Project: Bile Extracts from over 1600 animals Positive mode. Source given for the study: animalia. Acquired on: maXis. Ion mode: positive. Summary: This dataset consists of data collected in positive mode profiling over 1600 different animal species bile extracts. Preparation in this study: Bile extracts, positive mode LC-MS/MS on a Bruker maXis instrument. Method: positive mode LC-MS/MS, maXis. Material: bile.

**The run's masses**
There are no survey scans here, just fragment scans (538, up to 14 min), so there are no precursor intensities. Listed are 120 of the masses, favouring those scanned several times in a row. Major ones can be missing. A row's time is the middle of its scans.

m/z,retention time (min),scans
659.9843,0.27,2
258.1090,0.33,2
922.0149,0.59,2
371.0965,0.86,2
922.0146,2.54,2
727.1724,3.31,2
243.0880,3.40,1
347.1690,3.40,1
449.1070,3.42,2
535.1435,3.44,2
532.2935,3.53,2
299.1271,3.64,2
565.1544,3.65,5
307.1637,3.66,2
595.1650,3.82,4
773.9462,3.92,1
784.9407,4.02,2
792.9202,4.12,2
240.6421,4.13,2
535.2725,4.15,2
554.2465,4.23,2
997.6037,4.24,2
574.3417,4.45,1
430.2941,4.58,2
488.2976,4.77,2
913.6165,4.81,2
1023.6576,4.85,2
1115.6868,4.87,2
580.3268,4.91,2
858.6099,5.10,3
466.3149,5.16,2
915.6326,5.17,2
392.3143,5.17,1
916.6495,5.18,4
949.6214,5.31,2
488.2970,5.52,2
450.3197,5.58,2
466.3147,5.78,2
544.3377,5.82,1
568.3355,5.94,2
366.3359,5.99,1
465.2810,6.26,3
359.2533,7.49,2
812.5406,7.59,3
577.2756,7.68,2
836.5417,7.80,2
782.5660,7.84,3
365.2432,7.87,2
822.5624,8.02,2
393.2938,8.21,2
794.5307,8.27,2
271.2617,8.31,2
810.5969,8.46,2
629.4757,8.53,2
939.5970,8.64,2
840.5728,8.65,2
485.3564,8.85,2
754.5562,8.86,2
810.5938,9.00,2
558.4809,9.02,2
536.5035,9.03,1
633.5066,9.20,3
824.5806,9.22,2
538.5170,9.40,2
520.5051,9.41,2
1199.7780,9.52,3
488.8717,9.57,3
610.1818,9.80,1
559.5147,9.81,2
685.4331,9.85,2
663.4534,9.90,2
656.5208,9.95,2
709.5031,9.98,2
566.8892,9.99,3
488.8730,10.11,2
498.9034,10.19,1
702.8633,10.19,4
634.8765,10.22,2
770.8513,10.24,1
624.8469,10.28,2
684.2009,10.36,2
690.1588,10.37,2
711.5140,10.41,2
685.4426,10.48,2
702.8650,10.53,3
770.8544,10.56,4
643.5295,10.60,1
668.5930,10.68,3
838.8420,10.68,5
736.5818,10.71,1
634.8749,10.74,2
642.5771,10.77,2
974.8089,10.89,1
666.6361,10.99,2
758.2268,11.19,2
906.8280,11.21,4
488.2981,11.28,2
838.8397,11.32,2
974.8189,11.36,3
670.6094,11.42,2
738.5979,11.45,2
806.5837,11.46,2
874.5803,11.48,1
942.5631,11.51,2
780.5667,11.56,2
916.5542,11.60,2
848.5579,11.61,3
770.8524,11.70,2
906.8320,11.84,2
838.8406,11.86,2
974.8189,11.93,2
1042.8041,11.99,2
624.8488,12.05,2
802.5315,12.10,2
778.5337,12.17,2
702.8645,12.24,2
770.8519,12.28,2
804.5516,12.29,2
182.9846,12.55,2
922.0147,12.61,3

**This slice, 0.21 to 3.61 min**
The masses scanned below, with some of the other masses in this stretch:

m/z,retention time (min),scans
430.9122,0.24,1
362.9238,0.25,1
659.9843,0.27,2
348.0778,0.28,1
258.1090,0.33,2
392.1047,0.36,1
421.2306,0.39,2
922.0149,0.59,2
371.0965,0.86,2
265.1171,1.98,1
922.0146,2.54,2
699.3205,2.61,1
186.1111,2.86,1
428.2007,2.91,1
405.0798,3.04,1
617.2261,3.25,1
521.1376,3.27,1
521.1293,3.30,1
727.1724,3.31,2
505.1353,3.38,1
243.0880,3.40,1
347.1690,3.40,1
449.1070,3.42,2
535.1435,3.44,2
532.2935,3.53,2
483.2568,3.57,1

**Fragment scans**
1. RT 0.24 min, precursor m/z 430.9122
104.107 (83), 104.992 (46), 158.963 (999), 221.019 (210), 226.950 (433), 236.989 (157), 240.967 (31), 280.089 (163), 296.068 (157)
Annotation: Likely salt cluster ion. This scan alone may not settle the call. Confidence 0.76.

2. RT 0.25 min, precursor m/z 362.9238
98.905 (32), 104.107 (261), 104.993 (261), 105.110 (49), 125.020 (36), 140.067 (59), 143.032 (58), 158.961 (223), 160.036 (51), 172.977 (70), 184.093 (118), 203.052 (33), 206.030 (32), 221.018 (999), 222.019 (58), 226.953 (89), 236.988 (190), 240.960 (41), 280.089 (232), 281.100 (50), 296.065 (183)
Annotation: Likely salt cluster ion. This scan alone may not settle the call. Confidence 0.59.

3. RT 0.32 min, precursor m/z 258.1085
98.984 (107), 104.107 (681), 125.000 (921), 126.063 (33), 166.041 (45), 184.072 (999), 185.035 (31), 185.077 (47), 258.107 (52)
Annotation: Composition C8H21NO6P+; not identified further. Confidence 1.00. Likely class: Glycerophospholipids.
Assigned peaks:
98.984 = H4O4P+
104.107 = C5H14NO+
125.000 = C2H6O4P+
184.072 = C5H15NO4P+
258.107 = precursor

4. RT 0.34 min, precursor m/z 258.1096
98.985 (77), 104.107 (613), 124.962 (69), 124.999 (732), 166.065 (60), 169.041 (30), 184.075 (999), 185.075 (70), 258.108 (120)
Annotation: Composition C8H21NO6P+; not identified further. This scan alone may not settle the call. Confidence 0.95.
Assigned peaks:
104.107 = C5H14NO+
124.999 = C2H6O4P+
258.108 = precursor

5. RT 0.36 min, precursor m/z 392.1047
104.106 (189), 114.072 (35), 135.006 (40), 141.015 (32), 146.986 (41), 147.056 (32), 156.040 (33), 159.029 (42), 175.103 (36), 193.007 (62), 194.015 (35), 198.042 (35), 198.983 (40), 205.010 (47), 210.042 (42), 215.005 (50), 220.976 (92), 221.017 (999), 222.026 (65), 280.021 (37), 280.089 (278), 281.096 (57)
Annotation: Low-mass fragments fit 104.106 C5H14NO+. Possible markers: 104.106 (choline). Formula: undetermined. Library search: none.

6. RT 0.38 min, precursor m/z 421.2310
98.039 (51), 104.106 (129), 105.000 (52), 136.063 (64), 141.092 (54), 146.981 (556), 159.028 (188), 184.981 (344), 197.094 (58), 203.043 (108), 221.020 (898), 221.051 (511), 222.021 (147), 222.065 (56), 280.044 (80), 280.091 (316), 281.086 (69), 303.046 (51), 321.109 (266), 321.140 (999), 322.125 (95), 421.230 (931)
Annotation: Composition C18H39NaO7P+; not identified further.

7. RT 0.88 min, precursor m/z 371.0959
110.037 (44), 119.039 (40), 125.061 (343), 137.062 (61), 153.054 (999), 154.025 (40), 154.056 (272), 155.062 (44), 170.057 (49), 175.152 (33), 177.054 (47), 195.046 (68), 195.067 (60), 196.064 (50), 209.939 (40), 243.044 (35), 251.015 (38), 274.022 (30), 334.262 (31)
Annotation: Composition C16H19O10+; not identified further. Confidence 0.95.
Assigned peaks:
153.054 = C8H9O3+
177.054 = C10H9O3+

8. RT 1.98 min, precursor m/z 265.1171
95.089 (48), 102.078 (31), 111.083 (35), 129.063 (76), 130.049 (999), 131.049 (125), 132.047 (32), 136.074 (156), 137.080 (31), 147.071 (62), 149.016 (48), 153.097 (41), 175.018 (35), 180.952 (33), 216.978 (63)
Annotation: Phenylacetylglutamine, NC(=O)CCC(NC(=O)Cc1ccccc1)C(=O)O; C13H16N2O4, [M+H]+. No standard was run. Confidence 0.92. Likely class: Carboxylic acids and derivatives.
Assigned peaks:
130.049 = C5H8NO3+ from *C(CCC(N)=O)C(=O)O
131.049 = C9H7O+
136.074 = C8H10NO+ from *NC(=O)Cc1ccccc1
Structure candidates for C13H16N2O4 [M+H]+, most likely first:
Phenylacetylglutamine, NC(=O)CCC(NC(=O)Cc1ccccc1)C(=O)O, p=0.92
none of these, p=0.08

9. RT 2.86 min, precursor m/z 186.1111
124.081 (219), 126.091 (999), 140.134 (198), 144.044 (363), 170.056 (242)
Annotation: Likely formula C9H15NO3 ([M+H]+, ion C9H16NO3+). Some main peaks are unassigned, so the spectrum may be mixed.

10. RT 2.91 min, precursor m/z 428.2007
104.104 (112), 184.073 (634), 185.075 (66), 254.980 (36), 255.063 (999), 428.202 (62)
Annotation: A weak lead: LPC 9:1;O2, C17H34NO9P, [M+H]+. This scan alone may not settle the call. Confidence 0.69.
Assigned peaks:
184.073 = C5H15NO4P+
255.063 = C8H16O7P+
428.202 = precursor

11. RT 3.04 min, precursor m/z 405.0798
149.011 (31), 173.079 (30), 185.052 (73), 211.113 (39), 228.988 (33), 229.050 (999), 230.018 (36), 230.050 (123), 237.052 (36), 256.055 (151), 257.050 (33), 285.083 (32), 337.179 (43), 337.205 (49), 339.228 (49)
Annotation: Likely formula C19H16O10 ([M+H]+, ion C19H17O10+). Confidence 0.88. Likely class: Organooxygen compounds. This scan alone may not settle the call.
Assigned peaks:
229.050 = C13H9O4+
Structure candidates for C19H16O10 [M+H]+, most likely first:
urolithin A 8-O-glucuronide, O=C(O)C1OC(Oc2ccc3c(c2)c(=O)oc2cc(O)ccc23)C(O)C(O)C1O, p=0.18
O=C(O)C1OC(Oc2ccc3c(c2)oc(=O)c2cc(O)ccc23)C(O)C(O)C1O, p=0.13
none of these, p=0.69

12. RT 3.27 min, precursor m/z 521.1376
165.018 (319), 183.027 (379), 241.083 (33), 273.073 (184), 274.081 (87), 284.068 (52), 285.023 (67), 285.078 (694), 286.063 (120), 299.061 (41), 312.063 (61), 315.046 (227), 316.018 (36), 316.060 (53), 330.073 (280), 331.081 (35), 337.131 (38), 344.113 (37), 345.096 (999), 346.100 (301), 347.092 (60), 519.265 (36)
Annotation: Formula candidates: C23H25N2O12+ 0.22; C15H31N4O12P2+ 0.12. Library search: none.

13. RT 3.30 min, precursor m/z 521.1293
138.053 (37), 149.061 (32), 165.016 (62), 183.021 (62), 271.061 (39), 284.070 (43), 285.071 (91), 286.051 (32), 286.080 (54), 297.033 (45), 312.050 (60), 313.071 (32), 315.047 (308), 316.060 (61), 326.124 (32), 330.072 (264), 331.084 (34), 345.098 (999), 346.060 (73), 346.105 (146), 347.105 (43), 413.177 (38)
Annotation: Likely formula C24H24O13 ([M+H]+, ion C24H25O13+). Confidence 0.80.
Assigned peaks:
315.047 = C16H11O7+
330.072 = C17H14O7+•
345.098 = C18H17O7+
346.105 = C18H18O7+•

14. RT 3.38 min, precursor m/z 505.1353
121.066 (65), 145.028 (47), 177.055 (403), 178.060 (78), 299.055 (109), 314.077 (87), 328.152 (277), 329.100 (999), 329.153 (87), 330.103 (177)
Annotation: Best ion formula, uncertain: C24H25O12+. Confidence 0.52.
Assigned peaks:
145.028 = C9H5O2+
177.055 = C10H9O3+
299.055 = C16H11O6+
329.100 = C18H17O6+

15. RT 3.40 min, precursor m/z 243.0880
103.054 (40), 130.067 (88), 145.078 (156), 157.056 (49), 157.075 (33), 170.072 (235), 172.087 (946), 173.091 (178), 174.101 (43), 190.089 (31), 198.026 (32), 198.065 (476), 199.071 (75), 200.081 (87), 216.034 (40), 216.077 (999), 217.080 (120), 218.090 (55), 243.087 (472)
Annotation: Neutral formula C12H10N4O2 ([M+H]+); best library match lumichrome, SMILES Cc1cc2nc3[nH]c(=O)[nH]c(=O)c3nc2cc1C.
Assigned peaks:
103.054 = C8H7+
170.072 = C10H8N3+
172.087 = C10H10N3+
198.065 = C11H8N3O+
200.081 = C11H10N3O+
216.077 = C11H10N3O2+
243.087 = precursor

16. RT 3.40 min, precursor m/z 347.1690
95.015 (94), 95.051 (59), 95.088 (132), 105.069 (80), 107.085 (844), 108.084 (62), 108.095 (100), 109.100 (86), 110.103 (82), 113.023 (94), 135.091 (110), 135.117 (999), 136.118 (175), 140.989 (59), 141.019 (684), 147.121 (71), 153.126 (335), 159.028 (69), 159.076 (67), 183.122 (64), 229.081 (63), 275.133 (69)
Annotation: Best ion formula, uncertain: C16H27O8+. This scan alone may not settle the call. Confidence 0.88.
Assigned peaks:
105.069 = C8H9+
107.085 = C8H11+
109.100 = C8H13+
113.023 = C5H5O3+
135.117 = C10H15+
159.028 = C6H7O5+

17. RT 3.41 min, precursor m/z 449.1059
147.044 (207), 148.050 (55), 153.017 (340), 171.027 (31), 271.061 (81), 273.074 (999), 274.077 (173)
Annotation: Composition C21H21O11+; not identified further. Confidence 0.98.
Assigned peaks:
147.044 = C9H7O2+
153.017 = C7H5O4+
271.061 = C15H11O5+
273.074 = C15H13O5+

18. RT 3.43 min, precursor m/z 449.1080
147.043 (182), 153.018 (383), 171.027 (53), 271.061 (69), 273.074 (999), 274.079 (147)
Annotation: Composition C21H21O11+; not identified further. Confidence 0.98. Likely class: Flavonoids.
Assigned peaks:
147.043 = C9H7O2+
153.018 = C7H5O4+
271.061 = C15H11O5+
273.074 = C15H13O5+

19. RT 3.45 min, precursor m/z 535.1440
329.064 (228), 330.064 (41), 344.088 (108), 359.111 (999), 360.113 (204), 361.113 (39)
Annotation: Likely formula C25H26O13 ([M+H]+, ion C25H27O13+). Confidence 0.98. Likely class: Flavonoids.
Assigned peaks:
329.064 = C17H13O7+
344.088 = C18H16O7+•
359.111 = C19H19O7+

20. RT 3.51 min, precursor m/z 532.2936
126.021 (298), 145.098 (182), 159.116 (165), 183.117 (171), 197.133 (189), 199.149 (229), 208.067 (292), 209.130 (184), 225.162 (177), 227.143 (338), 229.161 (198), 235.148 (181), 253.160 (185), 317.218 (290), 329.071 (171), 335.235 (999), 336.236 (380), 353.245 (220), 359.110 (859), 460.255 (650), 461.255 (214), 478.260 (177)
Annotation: Likely formula C26H45NO8S ([M+H]+, ion C26H46NO8S+). Confidence 0.92. Likely class: Steroids and steroid derivatives.
Assigned peaks:
126.021 = C2H8NO3S+
159.116 = C12H15+
183.117 = C14H15+
197.133 = C15H17+
227.143 = C16H19O+
229.161 = C13H25OS+
235.148 = C18H19+
253.160 = C15H25OS+
335.235 = C24H31O+
353.245 = C24H33O2+
461.255 = C23H41O7S+
478.260 = C26H40NO5S+
Structure candidates for C26H45NO8S [M+H]+, most likely first:
CC(CCC(=O)NCCS(=O)(=O)O)C1CCC2(O)C3C(O)CC4CC(O)CC(O)C4(C)C3CCC12C, p=0.04
CC(CCC(=O)NCCS(=O)(=O)O)C1CCC2C3C(O)C(O)C4CC(O)CCC4(C)C3CC(O)C12C (in silico), p=0.03
CC(CCC(=O)NCCS(=O)(=O)O)C1CCC2C3C(O)CC4CC(O)CC(O)C4(C)C3CC(O)C12C (in silico), p=0.03
none of these, p=0.90

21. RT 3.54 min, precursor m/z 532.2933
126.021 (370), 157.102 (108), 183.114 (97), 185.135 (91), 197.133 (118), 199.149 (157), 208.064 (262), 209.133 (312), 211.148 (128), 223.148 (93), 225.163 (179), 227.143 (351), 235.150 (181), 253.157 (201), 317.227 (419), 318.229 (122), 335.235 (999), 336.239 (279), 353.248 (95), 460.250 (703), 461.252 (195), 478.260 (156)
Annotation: Likely formula C26H45NO8S ([M+H]+, ion C26H46NO8S+). Confidence 0.99. Likely class: Steroids and steroid derivatives.
Assigned peaks:
126.021 = C2H8NO3S+
157.102 = C12H13+
185.135 = C11H21S+
199.149 = C15H19+
208.064 = C7H14NO4S+
209.133 = C16H17+
211.148 = C16H19+
223.148 = C17H19+
225.163 = C17H21+
227.143 = C16H19O+
235.150 = C15H23S+
253.157 = C18H21O+
335.235 = C24H31O+
460.250 = C26H38NO4S+
478.260 = C26H40NO5S+
Structure candidates for C26H45NO8S [M+H]+, most likely first:
CC(CCC(=O)NCCS(=O)(=O)O)C1CCC2(O)C3C(O)CC4CC(O)CC(O)C4(C)C3CCC12C, p=0.04
CC(CCC(=O)NCCS(=O)(=O)O)C1CCC2C3C(O)C(O)C4CC(O)CCC4(C)C3CC(O)C12C (in silico), p=0.03
CC(CCC(=O)NCCS(=O)(=O)O)C1CCC2C3C(O)CC4CC(O)CC(O)C4(C)C3CC(O)C12C (in silico), p=0.03
none of these, p=0.90

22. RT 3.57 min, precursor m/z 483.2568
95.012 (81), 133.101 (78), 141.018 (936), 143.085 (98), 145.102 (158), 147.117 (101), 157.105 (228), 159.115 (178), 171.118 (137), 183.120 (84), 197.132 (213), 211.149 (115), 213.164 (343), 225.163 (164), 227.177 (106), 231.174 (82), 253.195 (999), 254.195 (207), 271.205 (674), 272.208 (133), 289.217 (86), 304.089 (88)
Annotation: Likely formula C25H38O9 ([M+H]+, ion C25H39O9+). Confidence 0.93. Likely class: Steroids and steroid derivatives.
Assigned peaks:
95.012 = C5H3O2+
133.101 = C10H13+
141.018 = C6H5O4+
143.085 = C11H11+
145.102 = C11H13+
147.117 = C11H15+
197.132 = C15H17+
213.164 = C16H21+
225.163 = C17H21+
231.174 = C16H23O+
253.195 = C19H25+
271.205 = C19H27O+
289.217 = C19H29O2+
Structure candidates for C25H38O9 [M+H]+, most likely first:
11-beta-hydroxyandrosterone-3-glucuronide, CC12CC(O)C3C(CCC4CC(OC5OC(C(=O)O)C(O)C(O)C5O)CCC43C)C1CCC2=O, p=0.50
none of these, p=0.50

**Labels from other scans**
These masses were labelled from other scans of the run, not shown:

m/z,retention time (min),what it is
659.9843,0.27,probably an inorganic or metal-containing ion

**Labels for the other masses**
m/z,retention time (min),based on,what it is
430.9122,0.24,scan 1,probably a salt cluster ion
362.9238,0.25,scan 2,probably a salt cluster ion
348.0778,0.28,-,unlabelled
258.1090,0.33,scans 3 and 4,C8H21NO6P+
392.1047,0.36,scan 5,unlabelled
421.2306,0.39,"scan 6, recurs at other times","probably C18H39NaO7P+ (perhaps background, or a peak's tail)"
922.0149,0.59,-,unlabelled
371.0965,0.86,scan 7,C16H19O10+
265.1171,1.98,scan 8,"Phenylacetylglutamine, C13H16N2O4 [M+H]+"
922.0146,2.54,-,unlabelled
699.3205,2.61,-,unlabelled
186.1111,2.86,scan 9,probably C9H15NO3 [M+H]+ (the spectrum may be mixed)
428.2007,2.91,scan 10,"tentatively LPC 9:1;O2, C17H34NO9P [M+H]+"
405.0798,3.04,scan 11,probably C19H16O10 [M+H]+
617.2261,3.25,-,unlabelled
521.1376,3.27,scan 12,unlabelled
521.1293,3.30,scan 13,probably C24H24O13 [M+H]+
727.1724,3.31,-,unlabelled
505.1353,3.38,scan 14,tentatively C24H25O12+
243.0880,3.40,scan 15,"putatively lumichrome, C12H10N4O2 [M+H]+"
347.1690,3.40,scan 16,tentatively C16H27O8+
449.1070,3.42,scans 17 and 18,C21H21O11+
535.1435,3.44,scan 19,probably C25H26O13 [M+H]+
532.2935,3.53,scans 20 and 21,probably C26H45NO8S [M+H]+
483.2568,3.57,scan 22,probably C25H38O9 [M+H]+